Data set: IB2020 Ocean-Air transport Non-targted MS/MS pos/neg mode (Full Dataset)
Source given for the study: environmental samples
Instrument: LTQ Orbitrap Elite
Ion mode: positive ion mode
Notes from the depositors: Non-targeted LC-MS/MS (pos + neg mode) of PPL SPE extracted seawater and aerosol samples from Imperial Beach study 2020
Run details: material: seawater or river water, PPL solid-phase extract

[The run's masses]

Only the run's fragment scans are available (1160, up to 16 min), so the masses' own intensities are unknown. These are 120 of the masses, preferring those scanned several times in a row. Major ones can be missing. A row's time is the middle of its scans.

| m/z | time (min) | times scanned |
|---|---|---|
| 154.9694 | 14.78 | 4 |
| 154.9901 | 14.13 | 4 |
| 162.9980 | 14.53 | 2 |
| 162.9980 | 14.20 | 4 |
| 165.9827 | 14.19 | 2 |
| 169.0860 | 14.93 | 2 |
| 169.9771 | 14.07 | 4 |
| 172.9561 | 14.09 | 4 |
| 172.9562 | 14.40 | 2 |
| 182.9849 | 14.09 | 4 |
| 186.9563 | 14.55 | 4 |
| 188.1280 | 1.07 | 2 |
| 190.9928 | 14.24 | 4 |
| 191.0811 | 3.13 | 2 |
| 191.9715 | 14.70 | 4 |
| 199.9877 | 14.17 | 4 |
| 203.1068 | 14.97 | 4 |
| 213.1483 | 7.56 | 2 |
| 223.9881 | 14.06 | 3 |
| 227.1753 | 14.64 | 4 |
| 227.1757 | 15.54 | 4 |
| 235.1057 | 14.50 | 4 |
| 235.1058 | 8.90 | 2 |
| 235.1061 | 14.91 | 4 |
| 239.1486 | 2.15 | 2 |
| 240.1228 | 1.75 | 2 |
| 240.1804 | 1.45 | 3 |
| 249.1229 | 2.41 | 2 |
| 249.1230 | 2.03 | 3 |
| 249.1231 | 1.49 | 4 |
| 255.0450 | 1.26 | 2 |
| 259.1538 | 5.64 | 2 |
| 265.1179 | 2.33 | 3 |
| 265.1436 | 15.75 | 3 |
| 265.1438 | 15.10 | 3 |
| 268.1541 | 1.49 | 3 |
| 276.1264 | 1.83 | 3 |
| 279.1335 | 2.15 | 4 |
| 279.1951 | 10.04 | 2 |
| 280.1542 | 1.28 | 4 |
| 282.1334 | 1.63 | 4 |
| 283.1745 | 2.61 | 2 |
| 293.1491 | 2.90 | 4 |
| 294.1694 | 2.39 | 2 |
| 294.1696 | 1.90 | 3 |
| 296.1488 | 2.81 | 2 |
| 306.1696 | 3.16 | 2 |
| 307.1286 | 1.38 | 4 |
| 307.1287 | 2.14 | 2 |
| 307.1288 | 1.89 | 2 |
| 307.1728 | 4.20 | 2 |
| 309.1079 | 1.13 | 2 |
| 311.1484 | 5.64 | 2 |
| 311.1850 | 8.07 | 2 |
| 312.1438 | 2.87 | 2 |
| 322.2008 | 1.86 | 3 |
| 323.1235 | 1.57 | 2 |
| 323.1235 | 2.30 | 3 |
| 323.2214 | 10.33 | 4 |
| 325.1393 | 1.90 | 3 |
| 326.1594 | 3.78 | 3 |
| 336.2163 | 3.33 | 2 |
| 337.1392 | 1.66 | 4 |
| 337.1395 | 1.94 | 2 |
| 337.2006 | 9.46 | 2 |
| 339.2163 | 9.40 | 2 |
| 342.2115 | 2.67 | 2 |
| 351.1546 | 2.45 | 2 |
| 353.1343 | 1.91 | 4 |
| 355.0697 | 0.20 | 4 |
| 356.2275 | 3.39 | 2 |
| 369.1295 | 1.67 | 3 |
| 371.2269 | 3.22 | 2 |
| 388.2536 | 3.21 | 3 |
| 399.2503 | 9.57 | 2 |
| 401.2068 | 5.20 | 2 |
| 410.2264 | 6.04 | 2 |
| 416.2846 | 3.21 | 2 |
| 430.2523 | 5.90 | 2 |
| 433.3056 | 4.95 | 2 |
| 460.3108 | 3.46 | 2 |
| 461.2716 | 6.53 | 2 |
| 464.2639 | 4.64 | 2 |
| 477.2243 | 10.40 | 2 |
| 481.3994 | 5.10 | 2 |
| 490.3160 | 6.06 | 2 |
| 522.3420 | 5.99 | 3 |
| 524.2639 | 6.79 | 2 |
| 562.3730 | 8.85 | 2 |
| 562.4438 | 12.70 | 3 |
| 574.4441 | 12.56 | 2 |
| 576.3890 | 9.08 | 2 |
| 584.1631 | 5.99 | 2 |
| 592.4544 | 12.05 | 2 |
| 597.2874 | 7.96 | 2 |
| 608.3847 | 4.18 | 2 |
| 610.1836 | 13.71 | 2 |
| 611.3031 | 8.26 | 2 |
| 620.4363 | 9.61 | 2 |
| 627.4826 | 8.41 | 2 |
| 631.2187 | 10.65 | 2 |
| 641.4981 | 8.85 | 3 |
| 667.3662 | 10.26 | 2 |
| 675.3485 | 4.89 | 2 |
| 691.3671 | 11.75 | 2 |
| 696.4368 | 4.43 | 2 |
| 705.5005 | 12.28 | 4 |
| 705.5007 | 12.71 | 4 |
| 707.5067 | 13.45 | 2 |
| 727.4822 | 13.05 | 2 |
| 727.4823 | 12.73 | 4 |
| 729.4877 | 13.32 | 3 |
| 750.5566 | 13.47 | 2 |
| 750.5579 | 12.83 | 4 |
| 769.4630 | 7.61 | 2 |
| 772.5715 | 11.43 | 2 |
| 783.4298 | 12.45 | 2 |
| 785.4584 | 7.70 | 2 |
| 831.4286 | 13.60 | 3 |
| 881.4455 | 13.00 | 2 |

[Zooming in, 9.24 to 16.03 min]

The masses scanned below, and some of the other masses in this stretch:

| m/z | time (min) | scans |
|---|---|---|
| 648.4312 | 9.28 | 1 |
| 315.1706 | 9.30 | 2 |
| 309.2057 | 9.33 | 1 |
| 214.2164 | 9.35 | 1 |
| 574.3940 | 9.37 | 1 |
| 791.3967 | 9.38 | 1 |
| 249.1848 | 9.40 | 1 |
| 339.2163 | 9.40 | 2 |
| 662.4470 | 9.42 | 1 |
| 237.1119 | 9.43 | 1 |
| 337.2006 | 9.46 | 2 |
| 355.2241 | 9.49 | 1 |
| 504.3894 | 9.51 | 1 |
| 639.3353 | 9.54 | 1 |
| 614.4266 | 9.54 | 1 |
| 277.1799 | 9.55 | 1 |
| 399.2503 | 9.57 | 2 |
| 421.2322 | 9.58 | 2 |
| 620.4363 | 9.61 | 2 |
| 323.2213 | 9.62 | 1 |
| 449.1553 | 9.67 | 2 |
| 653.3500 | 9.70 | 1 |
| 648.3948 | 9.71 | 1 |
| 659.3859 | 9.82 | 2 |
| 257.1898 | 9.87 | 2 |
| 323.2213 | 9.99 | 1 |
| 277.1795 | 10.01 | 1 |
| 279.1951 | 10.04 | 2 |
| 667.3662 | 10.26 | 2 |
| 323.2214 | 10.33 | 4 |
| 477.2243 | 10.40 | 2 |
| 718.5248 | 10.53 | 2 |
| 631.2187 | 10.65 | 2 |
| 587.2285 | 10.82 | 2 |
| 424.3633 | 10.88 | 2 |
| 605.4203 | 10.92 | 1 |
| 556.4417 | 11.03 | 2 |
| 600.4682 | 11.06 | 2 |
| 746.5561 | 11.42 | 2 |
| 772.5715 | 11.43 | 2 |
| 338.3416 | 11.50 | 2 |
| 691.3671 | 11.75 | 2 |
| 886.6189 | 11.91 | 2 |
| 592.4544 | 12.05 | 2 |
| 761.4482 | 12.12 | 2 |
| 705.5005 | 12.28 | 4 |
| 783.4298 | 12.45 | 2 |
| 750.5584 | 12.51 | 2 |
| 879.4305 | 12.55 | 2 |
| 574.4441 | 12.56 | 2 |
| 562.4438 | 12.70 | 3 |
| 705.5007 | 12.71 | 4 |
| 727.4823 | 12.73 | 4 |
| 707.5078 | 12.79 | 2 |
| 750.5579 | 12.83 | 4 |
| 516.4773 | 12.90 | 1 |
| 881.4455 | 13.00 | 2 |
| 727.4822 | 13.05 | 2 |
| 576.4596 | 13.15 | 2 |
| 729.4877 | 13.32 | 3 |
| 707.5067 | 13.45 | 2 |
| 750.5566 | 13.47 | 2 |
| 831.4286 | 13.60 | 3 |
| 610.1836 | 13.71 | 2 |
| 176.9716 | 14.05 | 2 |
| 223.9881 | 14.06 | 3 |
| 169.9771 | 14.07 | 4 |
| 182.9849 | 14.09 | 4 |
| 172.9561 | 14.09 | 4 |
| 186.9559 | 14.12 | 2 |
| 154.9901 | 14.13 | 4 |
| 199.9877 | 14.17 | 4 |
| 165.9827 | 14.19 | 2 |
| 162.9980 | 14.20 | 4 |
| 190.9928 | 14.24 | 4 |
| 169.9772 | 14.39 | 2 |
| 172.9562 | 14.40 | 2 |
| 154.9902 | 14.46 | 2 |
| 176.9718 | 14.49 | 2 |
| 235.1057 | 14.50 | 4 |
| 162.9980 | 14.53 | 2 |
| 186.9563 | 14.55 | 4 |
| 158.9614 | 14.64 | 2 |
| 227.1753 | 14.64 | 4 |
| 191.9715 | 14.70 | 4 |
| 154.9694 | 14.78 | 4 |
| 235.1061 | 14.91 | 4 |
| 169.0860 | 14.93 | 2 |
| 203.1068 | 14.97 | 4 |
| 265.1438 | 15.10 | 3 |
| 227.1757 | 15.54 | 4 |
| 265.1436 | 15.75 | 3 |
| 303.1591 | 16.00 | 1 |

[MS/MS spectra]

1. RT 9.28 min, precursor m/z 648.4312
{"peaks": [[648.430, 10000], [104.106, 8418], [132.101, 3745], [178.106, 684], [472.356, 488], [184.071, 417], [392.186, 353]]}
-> By mass alone: 132.101 C6H14NO2+, 104.106 C5H14NO+.

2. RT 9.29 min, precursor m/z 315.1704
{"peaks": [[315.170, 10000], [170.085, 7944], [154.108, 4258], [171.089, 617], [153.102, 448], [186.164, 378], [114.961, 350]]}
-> By mass alone: 154.108 C6H12N5+, 153.102 C8H13N2O+.

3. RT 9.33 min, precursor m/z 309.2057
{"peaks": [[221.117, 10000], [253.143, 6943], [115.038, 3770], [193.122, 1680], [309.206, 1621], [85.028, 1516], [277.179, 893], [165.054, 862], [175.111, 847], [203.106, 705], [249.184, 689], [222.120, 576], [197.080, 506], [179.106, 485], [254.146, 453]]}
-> The ion is C18H29O4+. (p = 0.99).
Peak formulas, by exact mass:
  85.028 = C4H5O2+
  115.038 = C5H7O3+
  165.054 = C9H9O3+
  175.111 = C12H15O+
  179.106 = C11H15O2+
  193.122 = C12H17O2+
  197.080 = C10H13O4+
  221.117 = C13H17O3+ (C5H12O lost)
  249.184 = C16H25O2+ (C2H4O2 lost)
  253.143 = C14H21O4+ (C4H8 lost)
  277.179 = C17H25O3+ (CH4O lost)
  309.206 = precursor

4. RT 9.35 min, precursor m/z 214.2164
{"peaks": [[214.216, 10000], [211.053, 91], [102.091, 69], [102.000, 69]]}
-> The ion is C13H28NO+. This scan alone may not settle the call.

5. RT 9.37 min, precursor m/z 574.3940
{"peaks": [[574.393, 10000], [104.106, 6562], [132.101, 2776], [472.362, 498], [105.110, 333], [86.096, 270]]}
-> Formula candidates: C30H56NO9+ 0.82. Assuming C30H56NO9+: fragment formulas: 472.362 C26H50NO6+, 132.101 C6H14NO2+, 104.106 C5H14NO+, 86.096 C5H12N+.

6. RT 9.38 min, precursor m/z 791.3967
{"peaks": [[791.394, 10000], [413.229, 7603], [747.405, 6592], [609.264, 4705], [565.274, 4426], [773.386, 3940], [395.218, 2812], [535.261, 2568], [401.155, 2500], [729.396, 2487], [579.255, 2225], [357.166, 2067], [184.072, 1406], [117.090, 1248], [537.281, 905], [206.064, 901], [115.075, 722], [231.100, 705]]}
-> Tentative composition C43H60NaO12+. (p = 0.55).
Ranked candidates for C43H60O12 [M+Na]+:
  goniodomin A, C=C1CC(O)C2OC1C(=O)OC(C1(O)OCCC(C)C1C)C=CCC(O)C(O)C(=C)C1CCC(O1)C1C=CCC(O1)C1CCC(=C)C3(CC(C)C(=C)C2O3)O1: 0.14
  C#CCCCC(=O)OCC(C)(COC(=O)CCCC#C)COC(=O)OC(C)OC(=O)CCCC=CCC1C(O)CC(O)C1CCC(O)CCc1ccccc1: 0.07
  C=C1CC2OC3(C1)CC(C)C(=C)C(O3)C1CC(C(=C)OC1O)C(=O)OC(C1(O)OCCC(C)C1C)C=CCC(O)C(O)C(=C)C1CCC(O1)C1C=CCC2O1: 0.04
  none of these: 0.75
Peak formulas, by exact mass:
  115.075 = C6H11O2+
  117.090 = C6H13O2+
  231.100 = C14H15O3+
  357.166 = C19H26NaO5+
  395.218 = C23H32NaO4+
  401.155 = C20H26NaO7+
  565.274 = C31H42NaO8+
  609.264 = C32H42NaO10+
  729.396 = C42H58NaO9+ (CH2O3 lost)
  747.405 = C42H60NaO10+ (CO2 lost)
  791.394 = precursor

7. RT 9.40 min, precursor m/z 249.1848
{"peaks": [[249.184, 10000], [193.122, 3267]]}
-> Likely formula C16H24O2 ([M+H]+, ion C16H25O2+). (p = 0.78).
Ranked candidates for C16H24O2 [M+H]+:
  3',5'-Bis(tert-butyl)-4'-hydroxyacetophenone, CC(=O)c1cc(C(C)(C)C)c(O)c(C(C)(C)C)c1: 0.33
  none of these: 0.67
Peak formulas, by exact mass:
  193.122 = C12H17O2+ (C4H8 lost)
  249.184 = precursor

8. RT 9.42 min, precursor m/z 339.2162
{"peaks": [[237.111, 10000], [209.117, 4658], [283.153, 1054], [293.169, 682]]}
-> Likely formula C19H30O5 ([M+H]+, ion C19H31O5+). (p = 0.95). Class: Carboxylic acids and derivatives.
Peak formulas, by exact mass:
  209.117 = C12H17O3+
  237.111 = C13H17O4+
  283.153 = C15H23O5+ (C4H8 lost)

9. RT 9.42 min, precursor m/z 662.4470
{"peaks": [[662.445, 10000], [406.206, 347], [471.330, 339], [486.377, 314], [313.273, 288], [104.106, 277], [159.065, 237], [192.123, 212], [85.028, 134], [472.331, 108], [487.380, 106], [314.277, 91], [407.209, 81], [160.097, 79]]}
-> By mass alone: 159.065 C7H11O4+, 104.106 C5H14NO+, 85.028 C4H5O2+.

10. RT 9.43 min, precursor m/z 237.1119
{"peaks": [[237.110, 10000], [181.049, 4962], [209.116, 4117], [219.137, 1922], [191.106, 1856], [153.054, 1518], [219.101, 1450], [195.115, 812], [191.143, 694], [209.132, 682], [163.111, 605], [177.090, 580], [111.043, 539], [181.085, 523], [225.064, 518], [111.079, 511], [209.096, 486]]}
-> The ion is C13H17O4+. (p = 1.00).
Peak formulas, by exact mass:
  111.043 = C6H7O2+
  111.079 = C7H11O+
  153.054 = C8H9O3+ (C5H8O lost)
  163.111 = C11H15O+ (C2H2O3 lost)
  177.090 = C11H13O2+ (C2H4O2 lost)
  181.049 = C9H9O4+ (C4H8 lost)
  181.085 = C10H13O3+ (C3H4O lost)
  191.106 = C12H15O2+ (CH2O2 lost)
  209.116 = C12H17O3+ (CO lost)
  219.101 = C13H15O3+ (H2O lost)
  237.110 = precursor

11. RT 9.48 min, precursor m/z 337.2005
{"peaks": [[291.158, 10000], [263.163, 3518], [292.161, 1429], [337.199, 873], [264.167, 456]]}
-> Likely formula C19H28O5 ([M+H]+, ion C19H29O5+). (p = 0.96).
Peak formulas, by exact mass:
  263.163 = C16H23O3+ (C3H6O2 lost)
  291.158 = C17H23O4+ (C2H6O lost)
  337.199 = precursor

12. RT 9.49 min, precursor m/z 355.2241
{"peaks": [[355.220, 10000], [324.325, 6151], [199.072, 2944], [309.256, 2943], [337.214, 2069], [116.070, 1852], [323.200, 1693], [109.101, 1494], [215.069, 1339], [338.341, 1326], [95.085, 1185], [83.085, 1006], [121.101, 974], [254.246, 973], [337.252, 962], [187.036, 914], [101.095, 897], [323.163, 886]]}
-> By mass alone: 121.101 C9H13+, 116.070 C5H10NO2+, 109.101 C8H13+, 101.095 C6H13O+, 95.085 C7H11+, 83.085 C6H11+.

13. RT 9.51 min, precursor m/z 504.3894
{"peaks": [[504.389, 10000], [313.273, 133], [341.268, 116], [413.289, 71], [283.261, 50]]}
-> Tentative composition C27H54NO7+. This scan alone may not settle the call.

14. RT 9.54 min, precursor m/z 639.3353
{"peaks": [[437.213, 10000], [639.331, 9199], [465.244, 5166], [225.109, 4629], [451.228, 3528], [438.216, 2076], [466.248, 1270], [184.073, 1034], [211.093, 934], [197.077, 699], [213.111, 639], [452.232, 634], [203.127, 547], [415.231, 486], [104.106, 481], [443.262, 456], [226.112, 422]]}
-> Likely formula C31H52O12 ([M+Na]+, ion C31H52NaO12+). (p = 0.99).
Peak formulas, by exact mass:
  197.077 = C8H14NaO4+
  203.127 = C10H19O4+
  211.093 = C9H16NaO4+
  213.111 = C11H17O4+
  225.109 = C10H18NaO4+
  415.231 = C21H35O8+
  437.213 = C21H34NaO8+
  443.262 = C23H39O8+
  451.228 = C22H36NaO8+
  465.244 = C23H38NaO8+
  639.331 = precursor

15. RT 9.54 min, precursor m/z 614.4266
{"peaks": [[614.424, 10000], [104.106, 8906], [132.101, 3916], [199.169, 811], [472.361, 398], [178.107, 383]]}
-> Formula candidates: C33H60NO9+ 0.64. Assuming C33H60NO9+: fragment formulas: 472.361 C26H50NO6+, 199.169 C12H23O2+, 178.107 C7H16NO4+.

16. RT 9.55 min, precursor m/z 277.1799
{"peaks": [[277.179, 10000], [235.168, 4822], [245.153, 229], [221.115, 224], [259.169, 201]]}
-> The ion is C17H25O3+. (p = 0.99).
Peak formulas, by exact mass:
  221.115 = C13H17O3+ (C4H8 lost)
  235.168 = C15H23O2+ (C2H2O lost)
  245.153 = C16H21O2+ (CH4O lost)
  259.169 = C17H23O2+ (H2O lost)
  277.179 = precursor

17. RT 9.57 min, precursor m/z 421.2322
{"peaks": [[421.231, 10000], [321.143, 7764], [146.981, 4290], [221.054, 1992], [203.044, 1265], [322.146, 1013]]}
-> Likely formula C18H39O7P ([M+Na]+, ion C18H39NaO7P+). (p = 1.00). Class: Organic phosphoric acids and derivatives.
Ranked candidates for C18H39O7P [M+Na]+:
  Tri(butoxyethyl)phosphate, CCCCOCCOP(=O)(OCCOCCCC)OCCOCCCC: 0.17
  none of these: 0.83
Peak formulas, by exact mass:
  146.981 = C2H5NaO4P+
  203.044 = C6H13NaO4P+
  221.054 = C6H15NaO5P+
  321.143 = C12H27NaO6P+
  421.231 = precursor

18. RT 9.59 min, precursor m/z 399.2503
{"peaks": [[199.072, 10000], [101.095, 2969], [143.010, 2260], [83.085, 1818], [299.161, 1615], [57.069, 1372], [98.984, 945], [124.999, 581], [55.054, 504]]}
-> Comes out with scan 17, and together they fit one molecule, C18H39O7P, as [M+Na]+ there and [M+H]+ here. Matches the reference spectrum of Tri(butoxyethyl)phosphate. Formula C18H39O7P, ion [M+H]+, structure CCCCOCCOP(=O)(OCCOCCCC)OCCOCCCC.
Peak formulas, by exact mass:
  57.069 = C4H9+
  83.085 = C6H11+
  98.984 = H4O4P+
  101.095 = C6H13O+
  124.999 = C2H6O4P+
  143.010 = C2H8O5P+
  199.072 = C6H16O5P+
  299.161 = C12H28O6P+

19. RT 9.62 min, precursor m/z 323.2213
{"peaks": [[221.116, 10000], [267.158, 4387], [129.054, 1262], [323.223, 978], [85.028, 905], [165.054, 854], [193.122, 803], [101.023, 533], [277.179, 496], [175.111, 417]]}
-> Likely formula C19H30O4 ([M+H]+, ion C19H31O4+). (p = 0.86).
Peak formulas, by exact mass:
  85.028 = C4H5O2+
  101.023 = C4H5O3+
  129.054 = C6H9O3+
  165.054 = C9H9O3+
  175.111 = C12H15O+
  193.122 = C12H17O2+
  221.116 = C13H17O3+
  267.158 = C15H23O4+ (C4H8 lost)
  277.179 = C17H25O3+ (C2H6O lost)
  323.223 = precursor

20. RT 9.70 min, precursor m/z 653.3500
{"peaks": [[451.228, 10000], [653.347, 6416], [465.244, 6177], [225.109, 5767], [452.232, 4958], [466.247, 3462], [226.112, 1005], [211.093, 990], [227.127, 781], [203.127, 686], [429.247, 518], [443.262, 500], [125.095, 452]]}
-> Likely formula C32H54O12 ([M+Na]+, ion C32H54NaO12+). (p = 0.97).
Peak formulas, by exact mass:
  125.095 = C8H13O+
  203.127 = C10H19O4+
  211.093 = C9H16NaO4+
  225.109 = C10H18NaO4+
  227.127 = C12H19O4+
  429.247 = C22H37O8+
  443.262 = C23H39O8+
  451.228 = C22H36NaO8+
  465.244 = C23H38NaO8+
  653.347 = precursor

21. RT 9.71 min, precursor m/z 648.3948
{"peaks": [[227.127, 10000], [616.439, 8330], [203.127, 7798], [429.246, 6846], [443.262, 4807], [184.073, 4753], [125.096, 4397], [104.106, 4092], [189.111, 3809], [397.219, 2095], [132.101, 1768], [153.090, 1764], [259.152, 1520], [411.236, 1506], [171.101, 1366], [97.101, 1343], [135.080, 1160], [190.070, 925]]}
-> Elutes with scan 20, and the two masses fit one molecule, C32H54O12, as [M+Na]+ there and [M+NH4]+ here. Without that clue: By mass alone: 171.101 C9H15O3+, 153.090 C9H13O2+, 135.080 C9H11O+, 132.101 C6H14NO2+, 125.096 C8H13O+, 104.106 C5H14NO+, 97.101 C7H13+.

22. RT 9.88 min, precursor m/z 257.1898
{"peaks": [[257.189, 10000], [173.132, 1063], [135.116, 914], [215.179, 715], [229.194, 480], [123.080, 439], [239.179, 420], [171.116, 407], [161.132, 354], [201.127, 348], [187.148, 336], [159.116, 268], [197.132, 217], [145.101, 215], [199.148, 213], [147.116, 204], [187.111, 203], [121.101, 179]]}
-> The ion is C18H25O+. (p = 1.00).
Peak formulas, by exact mass:
  121.101 = C9H13+
  123.080 = C8H11O+
  135.116 = C10H15+
  145.101 = C11H13+
  147.116 = C11H15+
  159.116 = C12H15+ (C6H10O lost)
  161.132 = C12H17+ (C6H8O lost)
  171.116 = C13H15+ (C5H10O lost)
  173.132 = C13H17+ (C5H8O lost)
  187.111 = C13H15O+ (C5H10 lost)
  187.148 = C14H19+ (C4H6O lost)
  197.132 = C15H17+ (C3H8O lost)
  199.148 = C15H19+ (C3H6O lost)
  201.127 = C14H17O+ (C4H8 lost)
  215.179 = C16H23+ (C2H2O lost)
  229.194 = C17H25+ (CO lost)
  239.179 = C18H23+ (H2O lost)
  257.189 = precursor

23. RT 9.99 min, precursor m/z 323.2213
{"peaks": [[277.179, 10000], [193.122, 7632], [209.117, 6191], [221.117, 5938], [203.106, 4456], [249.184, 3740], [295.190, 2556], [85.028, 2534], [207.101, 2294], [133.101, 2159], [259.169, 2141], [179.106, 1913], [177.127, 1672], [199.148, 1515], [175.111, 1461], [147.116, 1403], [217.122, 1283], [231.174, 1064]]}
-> The ion is C19H31O4+. (p = 0.96).
Peak formulas, by exact mass:
  85.028 = C4H5O2+
  133.101 = C10H13+
  147.116 = C11H15+
  175.111 = C12H15O+
  177.127 = C12H17O+
  179.106 = C11H15O2+
  193.122 = C12H17O2+
  207.101 = C12H15O3+
  209.117 = C12H17O3+
  221.117 = C13H17O3+
  231.174 = C16H23O+ (C3H8O3 lost)
  249.184 = C16H25O2+ (C3H6O2 lost)
  259.169 = C17H23O2+
  277.179 = C17H25O3+ (C2H6O lost)
  295.190 = C17H27O4+ (C2H4 lost)

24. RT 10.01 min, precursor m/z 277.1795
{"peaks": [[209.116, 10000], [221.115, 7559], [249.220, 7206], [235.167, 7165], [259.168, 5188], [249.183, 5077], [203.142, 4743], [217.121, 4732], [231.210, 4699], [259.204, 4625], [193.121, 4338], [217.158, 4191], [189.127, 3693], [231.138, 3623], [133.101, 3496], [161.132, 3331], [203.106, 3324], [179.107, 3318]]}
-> The ion is C17H25O3+. (p = 0.99).
Peak formulas, by exact mass:
  133.101 = C10H13+
  161.132 = C12H17+
  189.127 = C13H17O+ (C4H8O2 lost)
  193.121 = C12H17O2+ (C5H8O lost)
  203.106 = C13H15O2+ (C4H10O lost)
  203.142 = C14H19O+ (C3H6O2 lost)
  209.116 = C12H17O3+ (C5H8 lost)
  217.121 = C14H17O2+ (C3H8O lost)
  217.158 = C15H21O+ (C2H4O2 lost)
  231.138 = C15H19O2+ (C2H6O lost)
  249.183 = C16H25O2+ (CO lost)
  259.168 = C17H23O2+ (H2O lost)

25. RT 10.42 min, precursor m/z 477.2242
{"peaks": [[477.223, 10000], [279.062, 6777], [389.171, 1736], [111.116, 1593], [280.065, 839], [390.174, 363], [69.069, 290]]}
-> Tentatively CC(C)C(=O)OCC(C)(C)C(OC(=O)c1ccccc1C(=O)OCc1ccccc1)C(C)C or a related isomer (C27H34O6, [M+Na]+). (p = 0.56).
Peak formulas, by exact mass:
  69.069 = C5H9+
  111.116 = C8H15+
  279.062 = C15H12NaO4+
  389.171 = C23H26NaO4+ (C4H8O2 lost)
  477.223 = precursor

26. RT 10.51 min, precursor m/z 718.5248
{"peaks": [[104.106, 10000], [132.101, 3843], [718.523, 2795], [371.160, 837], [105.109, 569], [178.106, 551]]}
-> Tentative composition C42H72NO8+.
Peak formulas, by exact mass:
  104.106 = C5H14NO+
  132.101 = C6H14NO2+
  178.106 = C7H16NO4+
  718.523 = precursor

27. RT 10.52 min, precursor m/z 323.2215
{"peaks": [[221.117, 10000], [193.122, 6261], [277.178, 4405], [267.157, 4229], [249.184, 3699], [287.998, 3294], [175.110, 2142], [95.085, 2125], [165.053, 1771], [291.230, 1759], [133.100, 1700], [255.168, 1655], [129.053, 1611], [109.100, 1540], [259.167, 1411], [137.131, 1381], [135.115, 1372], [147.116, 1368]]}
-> Likely formula C19H30O4 ([M+H]+, ion C19H31O4+). (p = 0.84).
Peak formulas, by exact mass:
  95.085 = C7H11+
  109.100 = C8H13+
  129.053 = C6H9O3+
  133.100 = C10H13+
  135.115 = C10H15+
  137.131 = C10H17+
  147.116 = C11H15+
  165.053 = C9H9O3+
  175.110 = C12H15O+
  193.122 = C12H17O2+
  221.117 = C13H17O3+
  249.184 = C16H25O2+ (C3H6O2 lost)
  277.178 = C17H25O3+ (C2H6O lost)

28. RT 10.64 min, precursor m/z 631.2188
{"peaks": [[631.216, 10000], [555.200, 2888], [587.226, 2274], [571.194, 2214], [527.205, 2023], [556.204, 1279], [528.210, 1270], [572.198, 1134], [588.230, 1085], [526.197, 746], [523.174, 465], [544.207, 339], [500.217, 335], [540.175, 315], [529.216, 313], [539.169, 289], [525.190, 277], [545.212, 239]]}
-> Likely formula C36H30N4O7 ([M+H]+, ion C36H31N4O7+). (p = 0.81).
Ranked candidates for C36H30N4O7 [M+H]+:
  C=CC1=C(C(=O)OC)c2cc3[nH]c(cc4nc(c5c6[nH]c(cc1n2)c(C)c6C(=O)C5C(=O)OC)C(C=CC(=O)O)=C4C)c(C)c3C=C: 0.22
  none of these: 0.78
Peak formulas, by exact mass:
  500.217 = C32H28N4O2+•
  525.190 = C33H25N4O3+
  539.169 = C33H23N4O4+ (C3H8O3 lost)
  540.175 = C30H26N3O7+ (C6H5N lost)
  555.200 = C34H27N4O4+ (C2H4O3 lost)
  571.194 = C34H27N4O5+ (C2H4O2 lost)
  587.226 = C35H31N4O5+ (CO2 lost)
  631.216 = precursor

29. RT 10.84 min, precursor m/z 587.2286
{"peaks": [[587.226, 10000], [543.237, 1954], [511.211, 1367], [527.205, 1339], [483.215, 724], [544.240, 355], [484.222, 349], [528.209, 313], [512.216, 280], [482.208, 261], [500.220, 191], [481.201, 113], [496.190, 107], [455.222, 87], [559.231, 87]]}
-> Tentative composition C35H31N4O5+. (p = 0.61).
Ranked candidates for C35H30N4O5 [M+H]+:
  C=CC1=C(C)c2cc3[nH]c(cc4nc(c5c6[nH]c(cc1n2)c(C)c6C(O)=C5C(=O)OC)C(C=CC(=O)O)=C4C)c(C)c3C=C: 0.44
  C=CC1=C(C)c2cc3[nH]c(cc4nc(c5c6[nH]c(cc1n2)c(C)c6C(=O)C5C(=O)OC)C(C=CC1OO1)=C4C)c(C)c3C=C: 0.03
  none of these: 0.53
Peak formulas, by exact mass:
  455.222 = C31H27N4+
  481.201 = C32H25N4O+
  482.208 = C34H28NO2+
  500.220 = C34H30NO3+ (CHN3O2 lost)
  511.211 = C33H27N4O2+ (C2H4O3 lost)
  527.205 = C33H27N4O3+ (C2H4O2 lost)
  543.237 = C34H31N4O3+ (CO2 lost)
  559.231 = C34H31N4O4+ (CO lost)
  587.226 = precursor

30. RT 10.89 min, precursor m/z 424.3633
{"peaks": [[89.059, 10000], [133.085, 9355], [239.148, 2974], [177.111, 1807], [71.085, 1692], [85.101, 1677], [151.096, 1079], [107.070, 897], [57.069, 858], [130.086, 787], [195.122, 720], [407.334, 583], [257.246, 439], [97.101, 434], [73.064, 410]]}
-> [M+NH4]+ of C22H46O6; probably Laureth-5, CCCCCCCCCCCCOCCOCCOCCOCCOCCO or a near isomer. (p = 0.81). Class: Organooxygen compounds.
Peak formulas, by exact mass:
  57.069 = C4H9+
  71.085 = C5H11+
  73.064 = C4H9O+
  85.101 = C6H13+
  97.101 = C7H13+
  107.070 = C4H11O3+
  151.096 = C6H15O4+
  195.122 = C8H19O5+
  239.148 = C10H23O6+
  407.334 = C22H47O6+ (NH3 lost)

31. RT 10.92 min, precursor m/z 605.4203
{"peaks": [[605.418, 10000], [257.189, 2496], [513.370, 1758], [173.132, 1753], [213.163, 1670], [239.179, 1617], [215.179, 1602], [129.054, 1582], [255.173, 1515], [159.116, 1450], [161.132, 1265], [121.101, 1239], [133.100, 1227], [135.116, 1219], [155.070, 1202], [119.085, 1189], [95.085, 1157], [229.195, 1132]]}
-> Formula candidates: C39H57O5+ 0.68. The first would be C39H56O5 as [M+H]+. Assuming C39H57O5+: peaks explained: 513.370 C36H49O2+, 257.189 C18H25O+, 255.173 C18H23O+, 239.179 C18H23+, 229.195 C17H25+, 215.179 C16H23+, 213.163 C16H21+, 173.132 C13H17+, 161.132 C12H17+, 159.116 C12H15+, 155.070 C8H11O3+, 135.116 C10H15+, 133.100 C10H13+, 129.054 C6H9O3+, 121.101 C9H13+, 119.085 C9H11+, 95.085 C7H11+.

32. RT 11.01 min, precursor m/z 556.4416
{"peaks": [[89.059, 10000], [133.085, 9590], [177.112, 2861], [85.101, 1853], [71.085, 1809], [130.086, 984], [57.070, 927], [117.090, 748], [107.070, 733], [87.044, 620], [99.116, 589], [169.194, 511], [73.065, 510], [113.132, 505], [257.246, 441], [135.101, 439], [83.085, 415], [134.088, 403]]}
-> Tentatively Octaethylene glycol monododecyl ether, CCCCCCCCCCCCOCCOCCOCCOCCOCCOCCOCCOCCO or a related isomer (C28H58O9, [M+NH4]+). (p = 0.55).
Peak formulas, by exact mass:
  57.070 = C4H9+
  71.085 = C5H11+
  73.065 = C4H9O+
  83.085 = C6H11+
  85.101 = C6H13+
  87.044 = C4H7O2+
  89.059 = C4H9O2+
  99.116 = C7H15+
  107.070 = C4H11O3+
  113.132 = C8H17+
  117.090 = C6H13O2+
  133.085 = C6H13O3+
  135.101 = C6H15O3+
  169.194 = C12H25+
  177.112 = C8H17O4+
  257.246 = C16H33O2+

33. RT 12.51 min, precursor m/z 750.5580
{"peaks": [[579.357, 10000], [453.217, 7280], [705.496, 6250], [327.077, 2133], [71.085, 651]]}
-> Formula candidates: C47H77NO4P+ 0.18. Mass differences fit C2H7N to 705.496. By mass alone: 71.085 C5H11+.

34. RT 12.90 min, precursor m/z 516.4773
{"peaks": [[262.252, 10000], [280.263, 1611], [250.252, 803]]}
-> Tentatively the lipid Cer 34:3;O2 (C34H63NO3, [M+H-H2O]+). (p = 0.58).
Peak formulas, by exact mass:
  250.252 = C17H32N+
  262.252 = C18H32N+
  280.263 = C18H34NO+

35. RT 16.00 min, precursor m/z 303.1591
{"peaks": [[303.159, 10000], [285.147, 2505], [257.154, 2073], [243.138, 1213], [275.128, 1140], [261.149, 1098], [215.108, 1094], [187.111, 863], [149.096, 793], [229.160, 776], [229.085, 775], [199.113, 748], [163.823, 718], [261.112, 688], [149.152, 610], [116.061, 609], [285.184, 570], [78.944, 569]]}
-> Tentative composition C18H23O4+.

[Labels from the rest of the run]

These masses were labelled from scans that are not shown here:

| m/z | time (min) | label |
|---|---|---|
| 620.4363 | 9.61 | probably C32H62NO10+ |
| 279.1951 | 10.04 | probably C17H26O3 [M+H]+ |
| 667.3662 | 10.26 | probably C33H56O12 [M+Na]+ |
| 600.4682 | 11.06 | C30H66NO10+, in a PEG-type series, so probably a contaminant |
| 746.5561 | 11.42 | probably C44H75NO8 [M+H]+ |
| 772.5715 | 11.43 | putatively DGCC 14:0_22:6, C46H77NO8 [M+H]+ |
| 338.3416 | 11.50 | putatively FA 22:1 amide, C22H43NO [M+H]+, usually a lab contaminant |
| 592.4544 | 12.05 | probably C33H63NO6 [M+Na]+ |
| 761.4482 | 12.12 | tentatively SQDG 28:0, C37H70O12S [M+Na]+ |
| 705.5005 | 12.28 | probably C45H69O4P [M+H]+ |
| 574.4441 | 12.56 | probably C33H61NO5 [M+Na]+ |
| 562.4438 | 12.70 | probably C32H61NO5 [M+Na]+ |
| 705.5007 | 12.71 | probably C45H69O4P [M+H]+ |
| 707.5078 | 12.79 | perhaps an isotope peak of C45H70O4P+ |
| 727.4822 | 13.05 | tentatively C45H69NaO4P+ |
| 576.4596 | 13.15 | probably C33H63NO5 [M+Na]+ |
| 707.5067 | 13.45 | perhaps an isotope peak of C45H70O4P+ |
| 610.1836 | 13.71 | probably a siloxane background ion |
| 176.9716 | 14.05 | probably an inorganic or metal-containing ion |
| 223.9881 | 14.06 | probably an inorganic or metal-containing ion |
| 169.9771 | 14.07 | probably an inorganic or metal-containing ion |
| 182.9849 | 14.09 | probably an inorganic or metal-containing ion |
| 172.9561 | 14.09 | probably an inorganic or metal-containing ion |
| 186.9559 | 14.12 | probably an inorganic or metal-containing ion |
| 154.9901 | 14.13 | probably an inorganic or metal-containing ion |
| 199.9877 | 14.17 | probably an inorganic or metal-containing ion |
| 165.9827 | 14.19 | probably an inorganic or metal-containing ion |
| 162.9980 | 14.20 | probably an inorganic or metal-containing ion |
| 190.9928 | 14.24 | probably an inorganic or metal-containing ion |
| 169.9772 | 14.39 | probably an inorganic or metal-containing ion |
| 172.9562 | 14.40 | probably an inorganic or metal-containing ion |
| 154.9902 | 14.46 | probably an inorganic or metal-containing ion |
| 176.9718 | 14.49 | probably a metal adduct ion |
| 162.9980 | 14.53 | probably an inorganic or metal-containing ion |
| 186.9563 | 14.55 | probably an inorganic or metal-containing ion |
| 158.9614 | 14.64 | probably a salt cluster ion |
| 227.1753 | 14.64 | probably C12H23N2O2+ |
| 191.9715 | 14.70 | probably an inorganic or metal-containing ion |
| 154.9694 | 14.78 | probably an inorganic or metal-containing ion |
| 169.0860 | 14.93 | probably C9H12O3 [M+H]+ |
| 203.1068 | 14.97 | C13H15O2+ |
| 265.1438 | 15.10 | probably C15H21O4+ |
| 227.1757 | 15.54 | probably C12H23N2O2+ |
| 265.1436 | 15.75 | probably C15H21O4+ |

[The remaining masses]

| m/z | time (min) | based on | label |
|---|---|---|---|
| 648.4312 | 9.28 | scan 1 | unlabelled |
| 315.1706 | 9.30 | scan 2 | unlabelled |
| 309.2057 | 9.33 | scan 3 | C18H29O4+ |
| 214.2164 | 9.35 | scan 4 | probably C13H28NO+ |
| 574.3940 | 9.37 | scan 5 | unlabelled |
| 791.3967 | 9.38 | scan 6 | tentatively C43H60NaO12+ |
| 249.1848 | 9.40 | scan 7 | probably C16H24O2 [M+H]+ |
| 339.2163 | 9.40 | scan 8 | probably C19H30O5 [M+H]+ |
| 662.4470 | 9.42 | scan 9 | unlabelled |
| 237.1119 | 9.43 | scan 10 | C13H17O4+ |
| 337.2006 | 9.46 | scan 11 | probably C19H28O5 [M+H]+ |
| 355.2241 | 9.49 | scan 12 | unlabelled |
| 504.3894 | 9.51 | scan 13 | tentatively C27H54NO7+ |
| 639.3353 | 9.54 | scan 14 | probably C31H52O12 [M+Na]+ |
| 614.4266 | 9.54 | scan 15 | unlabelled |
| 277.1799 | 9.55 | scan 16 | C17H25O3+ |
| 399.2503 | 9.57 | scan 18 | putatively Tri(butoxyethyl)phosphate, C18H39O7P [M+H]+, usually a lab contaminant |
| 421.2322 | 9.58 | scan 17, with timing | probably [M+Na]+ of the molecule that gives 399.2503 (putatively Tri(butoxyethyl)phosphate), usually a lab contaminant |
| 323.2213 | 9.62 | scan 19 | probably C19H30O4 [M+H]+ |
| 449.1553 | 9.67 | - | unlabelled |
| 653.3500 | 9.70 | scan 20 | probably C32H54O12 [M+Na]+ |
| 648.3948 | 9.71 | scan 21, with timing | probably [M+NH4]+ of the molecule that gives 653.3500 (C32H54O12) |
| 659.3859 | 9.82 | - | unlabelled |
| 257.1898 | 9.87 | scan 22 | C18H25O+ |
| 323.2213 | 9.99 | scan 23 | C19H31O4+ |
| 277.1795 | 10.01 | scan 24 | C17H25O3+ |
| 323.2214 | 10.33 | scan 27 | probably C19H30O4 [M+H]+ |
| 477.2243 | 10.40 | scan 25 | tentatively CC(C)C(=O)OCC(C)(C)C(OC(=O)c1ccccc1C(=O)OCc1ccccc1)C(C)C or an isomer, C27H34O6 [M+Na]+, usually a lab contaminant |
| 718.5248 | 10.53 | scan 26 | tentatively C42H72NO8+ |
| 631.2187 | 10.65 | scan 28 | probably C36H30N4O7 [M+H]+ |
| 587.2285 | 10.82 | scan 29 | tentatively C35H31N4O5+ |
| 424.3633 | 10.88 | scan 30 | likely Laureth-5 or an isomer, C22H46O6 [M+NH4]+, usually a lab contaminant |
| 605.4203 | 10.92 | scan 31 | unlabelled |
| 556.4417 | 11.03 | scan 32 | tentatively Octaethylene glycol monododecyl ether or an isomer, C28H58O9 [M+NH4]+, usually a lab contaminant |
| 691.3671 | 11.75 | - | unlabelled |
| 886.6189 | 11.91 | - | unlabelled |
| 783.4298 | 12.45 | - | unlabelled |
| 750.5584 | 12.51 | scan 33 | unlabelled |
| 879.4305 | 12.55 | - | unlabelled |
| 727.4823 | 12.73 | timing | probably [M+Na]+ of the molecule that gives 705.5007 (C45H69O4P) |
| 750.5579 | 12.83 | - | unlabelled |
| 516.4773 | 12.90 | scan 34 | tentatively Cer 34:3;O2, C34H63NO3 [M+H-H2O]+ |
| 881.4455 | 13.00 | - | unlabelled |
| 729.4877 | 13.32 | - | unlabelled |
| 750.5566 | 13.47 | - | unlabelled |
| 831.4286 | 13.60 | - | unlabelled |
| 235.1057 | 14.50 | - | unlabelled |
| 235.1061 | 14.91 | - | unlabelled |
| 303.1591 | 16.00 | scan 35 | tentatively C18H23O4+ |

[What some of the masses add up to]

- At 9.57 min, 2 masses probably come from one molecule, putatively Tri(butoxyethyl)phosphate (C18H39O7P), usually a lab contaminant: 399.2503 [M+H]+ and 421.2322 [M+Na]+.
- At 9.70 min, 2 masses probably come from one molecule, C32H54O12: 653.3500 [M+Na]+ and 648.3948 [M+NH4]+.
- At 12.71 min, 2 masses probably come from one molecule, C45H69O4P: 705.5007 [M+H]+ and 727.4823 [M+Na]+.